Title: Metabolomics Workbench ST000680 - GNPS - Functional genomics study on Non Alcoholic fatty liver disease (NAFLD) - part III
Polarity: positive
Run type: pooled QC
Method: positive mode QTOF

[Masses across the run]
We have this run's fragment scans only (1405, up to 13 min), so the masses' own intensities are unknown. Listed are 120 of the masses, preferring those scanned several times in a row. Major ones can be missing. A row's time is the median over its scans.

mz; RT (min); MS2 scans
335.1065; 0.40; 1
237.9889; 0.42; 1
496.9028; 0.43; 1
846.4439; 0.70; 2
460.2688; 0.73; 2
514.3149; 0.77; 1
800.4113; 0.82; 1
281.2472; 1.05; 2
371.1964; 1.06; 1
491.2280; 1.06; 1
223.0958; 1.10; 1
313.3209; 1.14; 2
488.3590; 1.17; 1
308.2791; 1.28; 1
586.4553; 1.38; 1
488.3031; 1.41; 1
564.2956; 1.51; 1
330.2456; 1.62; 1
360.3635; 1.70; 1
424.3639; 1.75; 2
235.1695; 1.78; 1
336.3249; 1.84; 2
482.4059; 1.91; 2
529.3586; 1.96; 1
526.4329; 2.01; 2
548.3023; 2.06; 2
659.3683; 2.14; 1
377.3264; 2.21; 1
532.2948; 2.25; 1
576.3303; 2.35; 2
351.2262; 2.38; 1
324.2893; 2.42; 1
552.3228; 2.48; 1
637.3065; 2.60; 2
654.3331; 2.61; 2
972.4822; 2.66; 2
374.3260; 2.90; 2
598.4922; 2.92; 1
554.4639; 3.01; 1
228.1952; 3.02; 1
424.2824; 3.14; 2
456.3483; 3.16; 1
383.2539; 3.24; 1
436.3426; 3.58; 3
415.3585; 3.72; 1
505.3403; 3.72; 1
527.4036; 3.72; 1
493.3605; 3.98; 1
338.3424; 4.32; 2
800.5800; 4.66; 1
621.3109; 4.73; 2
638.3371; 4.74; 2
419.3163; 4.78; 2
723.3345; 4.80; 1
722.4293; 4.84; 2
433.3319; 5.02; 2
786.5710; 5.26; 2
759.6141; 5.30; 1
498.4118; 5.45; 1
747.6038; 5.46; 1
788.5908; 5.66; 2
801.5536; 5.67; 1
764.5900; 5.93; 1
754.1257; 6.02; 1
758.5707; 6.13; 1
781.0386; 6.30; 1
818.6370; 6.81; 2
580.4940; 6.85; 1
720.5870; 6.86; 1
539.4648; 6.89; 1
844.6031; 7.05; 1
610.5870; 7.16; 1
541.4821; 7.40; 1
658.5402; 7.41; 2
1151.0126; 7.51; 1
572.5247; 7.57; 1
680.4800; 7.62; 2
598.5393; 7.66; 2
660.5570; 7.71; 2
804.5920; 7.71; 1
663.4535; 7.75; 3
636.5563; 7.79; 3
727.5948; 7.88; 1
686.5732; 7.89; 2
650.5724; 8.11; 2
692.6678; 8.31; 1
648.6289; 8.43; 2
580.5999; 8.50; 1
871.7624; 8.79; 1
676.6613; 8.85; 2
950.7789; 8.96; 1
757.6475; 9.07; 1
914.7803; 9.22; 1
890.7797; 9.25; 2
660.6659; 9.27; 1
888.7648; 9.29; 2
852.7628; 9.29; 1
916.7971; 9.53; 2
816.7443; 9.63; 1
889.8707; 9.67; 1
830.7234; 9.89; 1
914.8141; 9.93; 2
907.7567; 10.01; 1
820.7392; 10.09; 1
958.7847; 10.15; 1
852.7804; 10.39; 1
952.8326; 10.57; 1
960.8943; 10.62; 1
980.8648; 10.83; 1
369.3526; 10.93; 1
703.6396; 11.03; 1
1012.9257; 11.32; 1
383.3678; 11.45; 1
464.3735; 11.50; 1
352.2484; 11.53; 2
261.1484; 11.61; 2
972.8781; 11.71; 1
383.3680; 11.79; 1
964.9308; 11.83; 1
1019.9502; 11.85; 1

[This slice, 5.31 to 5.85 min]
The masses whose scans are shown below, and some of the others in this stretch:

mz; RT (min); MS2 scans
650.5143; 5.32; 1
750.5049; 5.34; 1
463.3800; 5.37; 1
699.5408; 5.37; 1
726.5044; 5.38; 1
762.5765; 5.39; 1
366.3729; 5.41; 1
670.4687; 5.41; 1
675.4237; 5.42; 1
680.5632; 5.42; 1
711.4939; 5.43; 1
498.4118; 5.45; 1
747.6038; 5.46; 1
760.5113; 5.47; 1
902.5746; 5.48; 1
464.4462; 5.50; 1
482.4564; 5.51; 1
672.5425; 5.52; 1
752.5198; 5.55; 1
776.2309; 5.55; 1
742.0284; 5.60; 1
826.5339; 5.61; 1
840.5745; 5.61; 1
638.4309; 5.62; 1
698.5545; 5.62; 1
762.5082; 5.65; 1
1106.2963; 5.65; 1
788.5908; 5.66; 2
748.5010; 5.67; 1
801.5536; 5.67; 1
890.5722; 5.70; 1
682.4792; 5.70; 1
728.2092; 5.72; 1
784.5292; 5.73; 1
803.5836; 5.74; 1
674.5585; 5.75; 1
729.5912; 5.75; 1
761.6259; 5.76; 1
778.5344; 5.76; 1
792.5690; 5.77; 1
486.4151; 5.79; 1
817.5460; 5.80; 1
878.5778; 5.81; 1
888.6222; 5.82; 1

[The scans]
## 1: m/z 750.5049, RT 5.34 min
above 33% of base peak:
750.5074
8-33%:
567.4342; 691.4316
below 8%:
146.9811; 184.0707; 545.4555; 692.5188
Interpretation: Ion C40H74NNaO8P+, likely [M+Na]+ of C40H74NO8P; structure open.

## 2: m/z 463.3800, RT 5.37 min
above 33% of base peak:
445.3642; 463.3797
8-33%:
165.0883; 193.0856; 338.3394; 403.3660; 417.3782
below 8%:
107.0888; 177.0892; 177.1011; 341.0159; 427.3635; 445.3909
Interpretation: Composition C29H51O4+; not identified further. A better scan would help confirm this.

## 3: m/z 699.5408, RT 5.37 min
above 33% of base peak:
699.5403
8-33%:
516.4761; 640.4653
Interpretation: Ion C37H77N2NaO6P+, likely [M+Na]+ of C37H77N2O6P; structure open.

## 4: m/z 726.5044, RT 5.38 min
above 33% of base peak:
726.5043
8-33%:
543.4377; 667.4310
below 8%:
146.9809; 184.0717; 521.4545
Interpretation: Lipid PC 30:1 (C38H74NO8P, [M+Na]+); chains and positions are not fixed.

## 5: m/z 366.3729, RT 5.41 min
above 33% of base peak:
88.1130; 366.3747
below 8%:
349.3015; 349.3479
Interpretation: Tentatively N-pentylnonadec-9-enamide, CCCCCCCCCC=CCCCCCCCC(=O)NCCCCC or a related isomer (C24H47NO, [M+H]+).
Ranked candidates for C24H47NO [M+H]+: 0.16 N-pentylnonadec-9-enamide, CCCCCCCCCC=CCCCCCCCC(=O)NCCCCC | 0.84 other

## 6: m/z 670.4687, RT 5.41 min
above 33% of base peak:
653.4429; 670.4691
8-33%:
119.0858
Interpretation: Ion C40H64NO7+, likely [M+NH4]+ of C40H60O7; structure open.

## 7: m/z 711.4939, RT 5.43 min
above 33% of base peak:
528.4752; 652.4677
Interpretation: Ion formula probably C42H67N2O7+. This ion alone may not settle the call.

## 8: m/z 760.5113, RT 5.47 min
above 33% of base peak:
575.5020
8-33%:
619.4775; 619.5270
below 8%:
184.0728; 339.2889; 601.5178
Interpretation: PS 34:2, C40H74NO10P, [M+H]+; phosphatidylserine by its class-specific fragments. Sum composition; the individual chains are not resolved.

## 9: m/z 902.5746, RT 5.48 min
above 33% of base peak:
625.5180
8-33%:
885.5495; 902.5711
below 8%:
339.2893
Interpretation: Ion C47H85NO13P+, likely [M+NH4]+ of C47H81O13P; structure open. Likely class: Glycerophospholipids.

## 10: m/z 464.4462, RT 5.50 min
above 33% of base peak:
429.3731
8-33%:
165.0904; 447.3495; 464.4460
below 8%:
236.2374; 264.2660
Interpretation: Composition C30H58NO2+; not identified further. This ion alone may not settle the call. Some main peaks are unassigned, so the spectrum may be mixed.

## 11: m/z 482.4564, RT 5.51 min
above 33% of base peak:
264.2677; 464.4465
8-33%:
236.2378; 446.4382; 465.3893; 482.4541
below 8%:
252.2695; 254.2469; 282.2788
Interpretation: ceramide; Cer 30:1;O2; C30H59NO3; [M+H]+. Sum composition; the individual chains are not resolved.

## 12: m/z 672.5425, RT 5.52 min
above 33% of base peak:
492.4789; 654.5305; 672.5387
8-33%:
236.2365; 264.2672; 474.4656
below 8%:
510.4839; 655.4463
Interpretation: Probably HexCer 32:1;O2, C38H73NO8, as [M+H]+.

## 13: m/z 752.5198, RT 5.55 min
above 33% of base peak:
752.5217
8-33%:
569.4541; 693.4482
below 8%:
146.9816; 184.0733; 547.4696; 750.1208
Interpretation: Ion C40H76NNaO8P+, likely [M+Na]+ of C40H76NO8P; structure open. Likely class: Glycerophospholipids.

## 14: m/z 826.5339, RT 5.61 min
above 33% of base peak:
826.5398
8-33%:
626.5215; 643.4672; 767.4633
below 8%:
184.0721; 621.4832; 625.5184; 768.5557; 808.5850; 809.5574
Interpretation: Ion C46H78NNaO8P+, likely [M+Na]+ of C46H78NO8P; structure open. Likely class: Glycerophospholipids.

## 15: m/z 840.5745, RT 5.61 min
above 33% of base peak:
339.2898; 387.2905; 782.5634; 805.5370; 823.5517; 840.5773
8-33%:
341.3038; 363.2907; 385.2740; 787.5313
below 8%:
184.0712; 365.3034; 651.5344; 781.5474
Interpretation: Ion C46H83NO10P+, likely [M+NH4]+ of C46H79O10P; structure open. Likely class: Glycerophospholipids.

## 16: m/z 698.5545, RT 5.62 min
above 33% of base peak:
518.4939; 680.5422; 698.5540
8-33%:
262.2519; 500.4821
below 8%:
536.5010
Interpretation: A weak lead: HexCer 34:2;O2, C40H75NO8, [M+H]+.

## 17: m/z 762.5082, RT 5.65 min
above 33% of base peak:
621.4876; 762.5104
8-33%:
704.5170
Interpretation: Composition C43H73NO8P+; not identified further. Likely class: Glycerophospholipids.

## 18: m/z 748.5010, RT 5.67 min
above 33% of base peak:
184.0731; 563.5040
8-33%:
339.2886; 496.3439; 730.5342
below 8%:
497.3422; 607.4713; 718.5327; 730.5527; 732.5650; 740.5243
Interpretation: Tentative formulas, best first: C42H70NO10+, score 0.45.

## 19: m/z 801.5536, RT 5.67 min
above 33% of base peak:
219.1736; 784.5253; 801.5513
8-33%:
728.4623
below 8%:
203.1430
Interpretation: Tentatively Irganox 3114, CC(C)(C)c1cc(Cn2c(=O)n(Cc3cc(C(C)(C)C)c(O)c(C(C)(C)C)c3)c(=O)n(Cc3cc(C(C)(C)C)c(O)c(C(C)(C)C)c3)c2=O)cc(C(C)(C)C)c1O (C48H69N3O6, [M+NH4]+).
Ranked candidates for C48H69N3O6 [M+NH4]+: 0.66 Irganox 3114, CC(C)(C)c1cc(Cn2c(=O)n(Cc3cc(C(C)(C)C)c(O)c(C(C)(C)C)c3)c(=O)n(Cc3cc(C(C)(C)C)c(O)c(C(C)(C)C)c3)c2=O)cc(C(C)(C)C)c1O | 0.34 other

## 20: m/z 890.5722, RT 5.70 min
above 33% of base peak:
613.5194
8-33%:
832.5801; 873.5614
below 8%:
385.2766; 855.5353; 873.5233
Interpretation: Composition C46H85NO13P+; not identified further. Likely class: Glycerophospholipids.

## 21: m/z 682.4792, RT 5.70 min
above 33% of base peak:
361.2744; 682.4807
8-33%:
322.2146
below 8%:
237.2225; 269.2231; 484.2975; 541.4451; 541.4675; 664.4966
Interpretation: Ion C38H69NO7P+, likely [M+H]+ of C38H68NO7P; structure open. Likely class: Glycerophospholipids.

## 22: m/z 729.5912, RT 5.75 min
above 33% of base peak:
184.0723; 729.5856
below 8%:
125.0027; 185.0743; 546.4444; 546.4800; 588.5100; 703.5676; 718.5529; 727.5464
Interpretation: sphingomyelin; SM 36:2;O2; C41H81N2O6P; [M+H]+. Only the total of carbons and double bonds is known.

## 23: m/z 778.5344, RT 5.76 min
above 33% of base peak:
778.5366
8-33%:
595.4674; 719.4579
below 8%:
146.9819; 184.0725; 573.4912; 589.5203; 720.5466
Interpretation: Ion formula probably C44H77NO8P+. Likely class: Glycerophospholipids.

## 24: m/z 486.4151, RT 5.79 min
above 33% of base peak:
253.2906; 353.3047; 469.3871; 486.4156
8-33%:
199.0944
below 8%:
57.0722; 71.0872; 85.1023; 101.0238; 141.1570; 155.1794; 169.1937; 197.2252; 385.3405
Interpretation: Losses from the precursor: NH3 to 469.3871. Fragments with one fitting formula: 155.1794 C11H23+.

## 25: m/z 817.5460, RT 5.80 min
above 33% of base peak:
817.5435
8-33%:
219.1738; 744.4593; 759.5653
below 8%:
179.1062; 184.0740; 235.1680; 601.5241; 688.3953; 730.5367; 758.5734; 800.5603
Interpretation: Composition C48H73N4O7+; not identified further. Likely class: Benzene and substituted derivatives.
Ranked candidates for C48H69N3O7 [M+NH4]+: 0.08 CC(C)(C)c1cc(Cn2c(=O)n(Cc3cc(C(C)(C)C)c(O)c(C(C)(C)C)c3)c(=O)n(Cc3cc(C(C)(C)C)c(O)c(C(C)(C)CO)c3)c2=O)cc(C(C)(C)C)c1O (in silico) | 0.06 CC(C)(C)c1cc(Cn2c(=O)n(Cc3cc(C(C)(C)C)c(O)c(C(C)(C)C)c3)c(=O)n(Cc3cc(C(C)(C)C)c(O)c(C(C)(C)C)c3O)c2=O)cc(C(C)(C)C)c1O (in silico) | 0.86 other

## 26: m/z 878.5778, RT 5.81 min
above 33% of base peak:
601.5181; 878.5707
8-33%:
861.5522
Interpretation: PI 36:3, C45H81O13P, [M+NH4]+; phosphatidylinositol by its class-specific fragments. Only the total of carbons and double bonds is known.

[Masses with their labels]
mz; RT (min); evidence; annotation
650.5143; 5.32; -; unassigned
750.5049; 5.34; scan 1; probably C40H74NO8P [M+Na]+
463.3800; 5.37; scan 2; probably C29H51O4+
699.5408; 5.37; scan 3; probably C37H77N2O6P [M+Na]+
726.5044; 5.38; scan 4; PC 30:1, C38H74NO8P [M+Na]+
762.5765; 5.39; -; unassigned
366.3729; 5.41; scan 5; tentatively N-pentylnonadec-9-enamide or an isomer, C24H47NO [M+H]+
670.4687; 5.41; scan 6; probably C40H60O7 [M+NH4]+
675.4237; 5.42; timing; probably [M+Na]+ of the molecule that gives 670.4687 (C40H60O7)
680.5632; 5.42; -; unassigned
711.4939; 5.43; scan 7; tentatively C42H67N2O7+
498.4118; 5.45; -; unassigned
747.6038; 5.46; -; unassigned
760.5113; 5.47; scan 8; PS 34:2, C40H74NO10P [M+H]+
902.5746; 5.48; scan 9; probably C47H81O13P [M+NH4]+
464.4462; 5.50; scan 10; probably C30H58NO2+ (the spectrum may be mixed)
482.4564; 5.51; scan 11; Cer 30:1;O2, C30H59NO3 [M+H]+
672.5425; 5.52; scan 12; likely HexCer 32:1;O2, C38H73NO8 [M+H]+
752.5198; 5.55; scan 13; probably C40H76NO8P [M+Na]+
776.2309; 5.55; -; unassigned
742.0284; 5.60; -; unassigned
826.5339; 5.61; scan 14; probably C46H78NO8P [M+Na]+
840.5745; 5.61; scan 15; probably C46H79O10P [M+NH4]+
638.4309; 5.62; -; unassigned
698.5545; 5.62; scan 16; tentatively HexCer 34:2;O2, C40H75NO8 [M+H]+
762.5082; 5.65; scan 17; C43H73NO8P+
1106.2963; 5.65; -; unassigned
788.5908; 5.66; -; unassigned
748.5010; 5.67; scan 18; unassigned
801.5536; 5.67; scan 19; tentatively Irganox 3114, C48H69N3O6 [M+NH4]+, usually a lab contaminant
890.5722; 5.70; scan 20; C46H85NO13P+
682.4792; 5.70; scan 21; probably C38H68NO7P [M+H]+
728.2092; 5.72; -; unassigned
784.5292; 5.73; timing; probably [M+H]+ of the molecule that gives 801.5536 (tentatively Irganox 3114), usually a lab contaminant
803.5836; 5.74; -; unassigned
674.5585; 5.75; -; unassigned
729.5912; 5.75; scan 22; SM 36:2;O2, C41H81N2O6P [M+H]+
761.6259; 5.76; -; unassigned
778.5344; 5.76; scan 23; tentatively C44H77NO8P+
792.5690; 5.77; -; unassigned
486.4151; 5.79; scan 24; unassigned
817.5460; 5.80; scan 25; C48H73N4O7+
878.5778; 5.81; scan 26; PI 36:3, C45H81O13P [M+NH4]+
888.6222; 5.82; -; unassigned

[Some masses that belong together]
- At 5.41 min, 2 masses probably come from one molecule, C40H60O7: 670.4687 [M+NH4]+ and 675.4237 [M+Na]+.
- At 5.67 min, 2 masses probably come from one molecule, tentatively Irganox 3114 (C48H69N3O6), usually a lab contaminant: 801.5536 [M+NH4]+ and 784.5292 [M+H]+.